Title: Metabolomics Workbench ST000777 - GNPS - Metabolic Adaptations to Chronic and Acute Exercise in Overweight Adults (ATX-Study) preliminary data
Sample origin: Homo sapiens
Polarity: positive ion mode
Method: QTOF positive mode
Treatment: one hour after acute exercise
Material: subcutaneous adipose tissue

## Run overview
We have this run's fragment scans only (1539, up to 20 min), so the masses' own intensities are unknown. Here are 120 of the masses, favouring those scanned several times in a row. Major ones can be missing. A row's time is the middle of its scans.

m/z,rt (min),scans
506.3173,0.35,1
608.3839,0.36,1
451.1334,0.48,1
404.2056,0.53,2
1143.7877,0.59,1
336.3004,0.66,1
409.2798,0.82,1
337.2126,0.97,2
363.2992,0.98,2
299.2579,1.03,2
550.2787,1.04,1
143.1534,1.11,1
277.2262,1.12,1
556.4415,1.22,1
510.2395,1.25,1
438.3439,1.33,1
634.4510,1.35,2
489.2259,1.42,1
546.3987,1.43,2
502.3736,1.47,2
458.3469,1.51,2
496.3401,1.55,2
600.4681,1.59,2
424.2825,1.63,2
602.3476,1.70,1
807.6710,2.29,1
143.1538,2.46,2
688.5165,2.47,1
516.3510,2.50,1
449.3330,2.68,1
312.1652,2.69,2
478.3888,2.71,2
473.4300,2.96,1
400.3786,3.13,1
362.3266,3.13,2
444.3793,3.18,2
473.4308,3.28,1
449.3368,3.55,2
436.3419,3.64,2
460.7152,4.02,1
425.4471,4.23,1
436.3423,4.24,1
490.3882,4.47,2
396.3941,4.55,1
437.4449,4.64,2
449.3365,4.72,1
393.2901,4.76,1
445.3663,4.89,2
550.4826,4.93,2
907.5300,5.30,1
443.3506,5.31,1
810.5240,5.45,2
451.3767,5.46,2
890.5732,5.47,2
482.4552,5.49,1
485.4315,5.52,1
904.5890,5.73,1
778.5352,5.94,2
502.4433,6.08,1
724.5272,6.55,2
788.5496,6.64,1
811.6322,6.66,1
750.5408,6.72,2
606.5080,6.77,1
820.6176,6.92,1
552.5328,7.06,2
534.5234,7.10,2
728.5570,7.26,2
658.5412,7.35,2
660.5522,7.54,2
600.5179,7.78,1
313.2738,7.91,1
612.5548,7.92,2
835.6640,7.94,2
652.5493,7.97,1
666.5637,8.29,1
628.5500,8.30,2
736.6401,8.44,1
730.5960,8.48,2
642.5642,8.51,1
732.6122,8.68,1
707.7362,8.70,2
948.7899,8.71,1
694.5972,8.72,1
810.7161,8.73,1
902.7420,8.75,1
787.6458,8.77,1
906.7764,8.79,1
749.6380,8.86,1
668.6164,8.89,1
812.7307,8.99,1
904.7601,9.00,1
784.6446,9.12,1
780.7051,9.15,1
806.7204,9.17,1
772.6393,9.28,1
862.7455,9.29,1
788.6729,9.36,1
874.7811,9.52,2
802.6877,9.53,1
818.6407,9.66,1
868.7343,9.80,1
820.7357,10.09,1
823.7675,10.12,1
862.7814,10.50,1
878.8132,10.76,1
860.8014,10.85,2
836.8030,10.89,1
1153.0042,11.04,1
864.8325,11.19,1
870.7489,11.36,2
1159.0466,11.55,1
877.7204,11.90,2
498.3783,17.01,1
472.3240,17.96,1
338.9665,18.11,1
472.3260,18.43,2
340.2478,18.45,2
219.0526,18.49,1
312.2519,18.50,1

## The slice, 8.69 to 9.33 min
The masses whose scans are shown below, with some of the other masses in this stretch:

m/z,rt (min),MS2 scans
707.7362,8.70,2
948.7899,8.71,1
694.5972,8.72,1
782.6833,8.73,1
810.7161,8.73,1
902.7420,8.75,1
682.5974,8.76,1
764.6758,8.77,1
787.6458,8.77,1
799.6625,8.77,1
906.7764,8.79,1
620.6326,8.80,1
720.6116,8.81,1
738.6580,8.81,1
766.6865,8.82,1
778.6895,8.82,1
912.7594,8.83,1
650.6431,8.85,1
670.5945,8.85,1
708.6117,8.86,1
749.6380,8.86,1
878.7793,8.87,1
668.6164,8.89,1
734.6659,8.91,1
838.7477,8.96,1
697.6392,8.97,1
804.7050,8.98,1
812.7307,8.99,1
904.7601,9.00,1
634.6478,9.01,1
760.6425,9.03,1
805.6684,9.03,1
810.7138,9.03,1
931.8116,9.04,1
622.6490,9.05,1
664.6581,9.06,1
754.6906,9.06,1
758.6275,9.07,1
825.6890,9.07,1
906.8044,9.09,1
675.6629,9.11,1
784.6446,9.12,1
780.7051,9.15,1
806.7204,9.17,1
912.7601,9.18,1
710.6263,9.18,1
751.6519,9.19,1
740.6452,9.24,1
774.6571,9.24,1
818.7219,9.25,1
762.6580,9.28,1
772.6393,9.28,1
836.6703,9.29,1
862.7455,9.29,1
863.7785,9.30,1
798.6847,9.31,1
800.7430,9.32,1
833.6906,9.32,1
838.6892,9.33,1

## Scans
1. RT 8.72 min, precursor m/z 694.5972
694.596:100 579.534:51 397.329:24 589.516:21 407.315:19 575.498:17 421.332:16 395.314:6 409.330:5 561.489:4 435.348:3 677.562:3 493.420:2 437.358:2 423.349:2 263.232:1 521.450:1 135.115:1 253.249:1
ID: triacylglycerol; TG 39:2; C42H76O6; [M+NH4]+.
Annotated peaks: 694.596 precursor | 579.534 C37H71O4+ | 561.489 C36H65O4+ | 435.348 C27H47O4+ | 421.332 C26H45O4+ | 409.330 C25H45O4+ | 407.315 C25H43O4+ | 397.329 C24H45O4+ | 395.314 C24H43O4+

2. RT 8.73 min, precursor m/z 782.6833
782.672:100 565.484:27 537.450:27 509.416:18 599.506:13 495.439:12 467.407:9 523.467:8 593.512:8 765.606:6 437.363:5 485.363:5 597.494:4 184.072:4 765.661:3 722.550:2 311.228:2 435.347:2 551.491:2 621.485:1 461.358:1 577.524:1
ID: Best ion formula, uncertain: C47H92NO7+.
Annotated peaks: 765.661 C47H89O7+ loss of NH3 | 593.512 C37H69O5+ | 565.484 C35H65O5+ | 537.450 C33H61O5+ | 495.439 C31H59O4+ | 467.407 C29H55O4+ | 437.363 C27H49O4+

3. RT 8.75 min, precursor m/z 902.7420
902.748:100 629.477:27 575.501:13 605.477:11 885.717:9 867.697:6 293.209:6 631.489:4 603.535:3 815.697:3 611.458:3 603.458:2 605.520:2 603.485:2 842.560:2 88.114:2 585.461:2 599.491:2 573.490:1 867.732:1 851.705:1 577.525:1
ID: The ion is C55H100NO8+. Confidence 0.99.
Annotated peaks: 902.748 precursor | 885.717 C55H97O8+ loss of NH3 | 815.697 C51H93NO6+• | 629.477 C39H65O6+ | 605.477 C37H65O6+ | 603.535 C39H71O4+ | 603.485 C34H67O8+ | 575.501 C37H67O4+ | 573.490 C37H65O4+

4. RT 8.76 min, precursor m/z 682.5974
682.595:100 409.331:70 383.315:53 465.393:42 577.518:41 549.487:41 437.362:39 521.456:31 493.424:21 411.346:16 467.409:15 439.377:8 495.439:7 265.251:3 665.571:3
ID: [M+NH4]+ of TG 38:1, C41H76O6 (rule-based lipid annotation).
Annotated peaks: 682.595 precursor | 577.518 C37H69O4+ | 549.487 C35H65O4+ | 521.456 C33H61O4+ | 495.439 C31H59O4+ | 493.424 C31H57O4+ | 467.409 C29H55O4+ | 465.393 C29H53O4+ | 439.377 C27H51O4+ | 437.362 C27H49O4+ | 411.346 C25H47O4+ | 409.331 C25H45O4+ | 383.315 C23H43O4+

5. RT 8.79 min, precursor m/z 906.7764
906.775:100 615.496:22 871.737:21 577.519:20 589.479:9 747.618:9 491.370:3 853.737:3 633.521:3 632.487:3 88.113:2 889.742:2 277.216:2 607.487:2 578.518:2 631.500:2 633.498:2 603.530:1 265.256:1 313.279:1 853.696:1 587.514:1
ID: Best ion formula, uncertain: C55H104NO8+. Confidence 0.90. Likely class: Glycerolipids. This scan alone may not settle the call.
Annotated peaks: 906.775 precursor | 871.737 C55H99O7+ loss of H2O + NH3 | 577.519 C37H69O4+ | 491.370 C37H47+ | 277.216 C18H29O2+

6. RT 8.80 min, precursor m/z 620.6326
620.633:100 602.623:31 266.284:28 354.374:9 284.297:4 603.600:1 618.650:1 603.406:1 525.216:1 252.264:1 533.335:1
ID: The ion is C41H82NO2+. Confidence 1.00. Likely class: Sphingolipids.
Chance of each structure for C41H81NO2 [M+H]+: CCCCCCCCCCCCCC=CC(O)C(C)NC(=O)CCCCCCCCCCCCCCCCCCCCCC (in silico) (0.21) | none of these (0.79)
Annotated peaks: 620.633 precursor | 602.623 C41H80NO+ loss of H2O | 354.374 C23H48NO+ | 266.284 C18H36N+

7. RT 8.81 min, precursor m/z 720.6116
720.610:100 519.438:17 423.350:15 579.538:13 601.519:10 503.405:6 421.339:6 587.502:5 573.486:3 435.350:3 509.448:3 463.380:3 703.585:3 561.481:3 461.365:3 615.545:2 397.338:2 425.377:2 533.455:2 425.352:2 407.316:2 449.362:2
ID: Best ion formula, uncertain: C44H82NO6+.

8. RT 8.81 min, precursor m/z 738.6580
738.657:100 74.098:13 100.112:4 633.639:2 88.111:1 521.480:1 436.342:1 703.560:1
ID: Fragments with one fitting formula: 100.112 C6H14N+, 88.111 C5H14N+. No confident formula. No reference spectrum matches.

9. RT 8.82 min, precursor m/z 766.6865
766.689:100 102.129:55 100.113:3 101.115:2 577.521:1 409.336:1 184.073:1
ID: Best ion formula, uncertain: C47H92NO6+. This scan alone may not settle the call.

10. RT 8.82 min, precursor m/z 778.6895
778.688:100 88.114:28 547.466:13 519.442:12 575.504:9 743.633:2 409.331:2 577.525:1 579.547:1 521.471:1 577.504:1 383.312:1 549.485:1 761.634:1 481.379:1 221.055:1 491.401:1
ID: The ion is C48H92NO6+.

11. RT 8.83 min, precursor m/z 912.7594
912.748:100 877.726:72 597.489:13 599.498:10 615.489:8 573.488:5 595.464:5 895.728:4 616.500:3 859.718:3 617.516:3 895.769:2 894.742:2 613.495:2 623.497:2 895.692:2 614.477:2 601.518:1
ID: Best ion formula, uncertain: C57H102NO7+.
Annotated peaks: 877.726 C57H97O6+ loss of H2O + NH3 | 859.718 C57H95O5+ loss of 2 H2O + NH3 | 617.516 C39H69O5+ | 615.489 C38H65NO5+• | 597.489 C39H65O4+ | 573.488 C37H65O4+

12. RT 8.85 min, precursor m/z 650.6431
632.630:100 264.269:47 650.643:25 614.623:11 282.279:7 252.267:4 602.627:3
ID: [M+H]+ of Cer 18:1;O2/24:0, C42H83NO3 (rule-based lipid annotation).
Annotated peaks: 650.643 precursor | 614.623 C42H80NO+ loss of 2 H2O | 282.279 C18H36NO+ | 264.269 C18H34N+

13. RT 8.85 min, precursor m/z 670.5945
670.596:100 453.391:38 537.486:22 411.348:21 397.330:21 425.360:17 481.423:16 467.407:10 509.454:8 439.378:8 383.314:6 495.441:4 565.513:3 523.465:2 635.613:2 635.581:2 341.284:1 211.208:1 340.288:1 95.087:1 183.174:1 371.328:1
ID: Lipid: TG 37:0 (C40H76O6, [M+NH4]+).
Annotated peaks: 670.596 precursor | 537.486 C34H65O4+ | 495.441 C31H59O4+ | 481.423 C30H57O4+ | 439.378 C27H51O4+ | 411.348 C25H47O4+ | 397.330 C24H45O4+ | 383.314 C23H43O4+

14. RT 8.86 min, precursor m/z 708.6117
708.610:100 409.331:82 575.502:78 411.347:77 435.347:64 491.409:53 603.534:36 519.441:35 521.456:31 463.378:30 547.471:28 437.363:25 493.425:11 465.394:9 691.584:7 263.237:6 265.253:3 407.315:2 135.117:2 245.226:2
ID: Lipid: TG 40:2 (C43H78O6, [M+NH4]+).
Annotated peaks: 708.610 precursor | 691.584 C43H79O6+ loss of NH3 | 603.534 C39H71O4+ | 575.502 C37H67O4+ | 547.471 C35H63O4+ | 521.456 C33H61O4+ | 519.441 C33H59O4+ | 493.425 C31H57O4+ | 491.409 C31H55O4+ | 465.394 C29H53O4+ | 463.378 C29H51O4+ | 437.363 C27H49O4+ | 435.347 C27H47O4+ | 411.347 C25H47O4+ | 409.331 C25H45O4+ | 263.237 C18H31O+

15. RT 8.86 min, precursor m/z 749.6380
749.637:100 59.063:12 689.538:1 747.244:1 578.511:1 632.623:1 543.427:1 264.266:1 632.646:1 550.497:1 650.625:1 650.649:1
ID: The ion is C45H85N2O6+. This ion alone may not settle the call.

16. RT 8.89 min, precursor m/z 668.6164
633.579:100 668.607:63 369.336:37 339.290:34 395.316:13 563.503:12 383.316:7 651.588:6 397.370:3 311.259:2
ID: DG 18:1_20:0, C41H78O5, [M+NH4]+; diacylglycerol by its class-specific fragments. Double-bond positions are not determined.
Annotated peaks: 633.579 C41H77O4+ loss of H2O + NH3 | 383.316 C23H43O4+ | 369.336 C23H45O3+ | 339.290 C21H39O3+

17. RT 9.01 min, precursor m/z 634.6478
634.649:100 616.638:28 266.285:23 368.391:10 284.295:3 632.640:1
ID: The ion is C42H84NO2+. Confidence 1.00.
Annotated peaks: 634.649 precursor | 616.638 C42H82NO+ loss of H2O | 368.391 C24H50NO+ | 284.295 C18H38NO+ | 266.285 C18H36N+

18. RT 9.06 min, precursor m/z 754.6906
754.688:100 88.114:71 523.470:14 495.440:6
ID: The ion is C46H92NO6+. This scan alone may not settle the call.

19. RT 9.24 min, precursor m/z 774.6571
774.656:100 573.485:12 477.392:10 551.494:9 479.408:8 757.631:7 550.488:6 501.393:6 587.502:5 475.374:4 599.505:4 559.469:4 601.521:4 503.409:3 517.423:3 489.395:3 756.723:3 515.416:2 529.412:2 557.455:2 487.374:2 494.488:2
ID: Best ion formula, uncertain: C48H88NO6+. Confidence 0.76.
Annotated peaks: 774.656 precursor | 757.631 C48H85O6+ loss of NH3 | 601.521 C39H69O4+ | 599.505 C39H67O4+ | 587.502 C38H67O4+ | 557.455 C36H61O4+ | 529.412 C33H55NO4+• | 517.423 C33H57O4+ | 503.409 C32H55O4+ | 501.393 C32H53O4+ | 489.395 C31H53O4+ | 479.408 C30H55O4+ | 477.392 C30H53O4+

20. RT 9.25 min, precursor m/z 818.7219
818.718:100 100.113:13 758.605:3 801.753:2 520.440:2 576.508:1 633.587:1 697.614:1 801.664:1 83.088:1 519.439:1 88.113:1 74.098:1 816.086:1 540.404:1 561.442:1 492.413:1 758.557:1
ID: Fragments with one fitting formula: 100.113 C6H14N+, 88.113 C5H14N+. No confident formula. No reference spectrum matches.

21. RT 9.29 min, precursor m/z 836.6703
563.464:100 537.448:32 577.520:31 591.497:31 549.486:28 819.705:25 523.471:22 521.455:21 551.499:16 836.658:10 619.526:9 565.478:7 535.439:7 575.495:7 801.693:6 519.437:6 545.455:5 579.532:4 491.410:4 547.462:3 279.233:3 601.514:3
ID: Best ion formula, uncertain: C53H90NO6+.
Annotated peaks: 591.497 C37H67O5+ | 579.532 C37H71O4+ | 577.520 C37H69O4+ | 563.464 C35H63O5+ | 549.486 C35H65O4+ | 545.455 C35H61O4+ | 523.471 C33H63O4+ | 521.455 C33H61O4+ | 491.410 C31H55O4+

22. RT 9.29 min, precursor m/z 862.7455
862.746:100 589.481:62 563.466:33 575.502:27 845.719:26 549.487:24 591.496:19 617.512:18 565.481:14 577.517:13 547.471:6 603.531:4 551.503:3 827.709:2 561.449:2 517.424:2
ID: Likely formula C53H96O7 ([M+NH4]+, ion C53H100NO7+). Confidence 0.99.
Annotated peaks: 862.746 precursor | 827.709 C53H95O6+ loss of H2O + NH3 | 617.512 C39H69O5+ | 591.496 C37H67O5+ | 589.481 C37H65O5+ | 577.517 C37H69O4+ | 575.502 C37H67O4+ | 565.481 C35H65O5+ | 563.466 C35H63O5+ | 551.503 C35H67O4+ | 549.487 C35H65O4+ | 547.471 C35H63O4+

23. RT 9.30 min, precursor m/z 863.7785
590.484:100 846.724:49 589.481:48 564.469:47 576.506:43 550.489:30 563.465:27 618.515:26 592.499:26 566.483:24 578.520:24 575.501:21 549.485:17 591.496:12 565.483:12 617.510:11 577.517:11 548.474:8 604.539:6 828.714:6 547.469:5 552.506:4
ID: Best ion formula, uncertain: C53H103N2O6+. This ion alone may not settle the call.

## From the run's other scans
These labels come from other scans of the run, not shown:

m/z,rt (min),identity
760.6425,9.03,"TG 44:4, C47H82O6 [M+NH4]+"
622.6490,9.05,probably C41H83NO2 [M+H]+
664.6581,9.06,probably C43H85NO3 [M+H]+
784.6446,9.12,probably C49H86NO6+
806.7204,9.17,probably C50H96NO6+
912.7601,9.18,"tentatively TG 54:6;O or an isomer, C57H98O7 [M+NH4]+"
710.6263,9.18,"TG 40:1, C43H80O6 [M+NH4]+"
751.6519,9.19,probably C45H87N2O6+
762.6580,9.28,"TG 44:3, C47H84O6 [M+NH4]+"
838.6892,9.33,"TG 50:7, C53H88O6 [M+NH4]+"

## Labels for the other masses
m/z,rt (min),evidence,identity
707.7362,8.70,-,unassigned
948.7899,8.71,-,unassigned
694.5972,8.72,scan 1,"TG 39:2, C42H76O6 [M+NH4]+"
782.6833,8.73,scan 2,tentatively C47H92NO7+
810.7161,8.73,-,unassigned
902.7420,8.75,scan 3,C55H100NO8+
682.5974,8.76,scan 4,"TG 38:1, C41H76O6 [M+NH4]+"
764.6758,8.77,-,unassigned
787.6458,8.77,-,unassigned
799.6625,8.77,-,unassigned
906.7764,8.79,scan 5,tentatively C55H104NO8+
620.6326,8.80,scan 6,C41H82NO2+
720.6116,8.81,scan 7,tentatively C44H82NO6+
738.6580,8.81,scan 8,unassigned
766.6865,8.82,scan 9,tentatively C47H92NO6+
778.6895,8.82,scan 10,probably C48H92NO6+
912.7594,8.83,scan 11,tentatively C57H102NO7+
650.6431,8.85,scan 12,"Cer 18:1;O2/24:0, C42H83NO3 [M+H]+"
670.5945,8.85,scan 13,"TG 37:0, C40H76O6 [M+NH4]+"
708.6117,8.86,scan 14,"TG 40:2, C43H78O6 [M+NH4]+"
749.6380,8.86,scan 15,probably C45H85N2O6+
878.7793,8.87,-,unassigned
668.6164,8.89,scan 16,"DG 18:1_20:0, C41H78O5 [M+NH4]+"
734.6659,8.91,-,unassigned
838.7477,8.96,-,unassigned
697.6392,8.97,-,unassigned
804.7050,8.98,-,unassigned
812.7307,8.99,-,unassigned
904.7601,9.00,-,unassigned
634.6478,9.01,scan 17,C42H84NO2+
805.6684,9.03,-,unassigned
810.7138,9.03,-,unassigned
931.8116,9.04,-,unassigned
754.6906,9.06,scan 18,probably C46H92NO6+
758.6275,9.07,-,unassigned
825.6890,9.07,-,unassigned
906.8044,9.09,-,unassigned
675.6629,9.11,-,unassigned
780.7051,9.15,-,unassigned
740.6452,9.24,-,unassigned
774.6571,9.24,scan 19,tentatively C48H88NO6+
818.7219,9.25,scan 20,unassigned
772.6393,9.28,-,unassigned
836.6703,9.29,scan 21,tentatively C53H90NO6+
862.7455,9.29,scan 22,probably C53H96O7 [M+NH4]+
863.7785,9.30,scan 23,tentatively C53H103N2O6+
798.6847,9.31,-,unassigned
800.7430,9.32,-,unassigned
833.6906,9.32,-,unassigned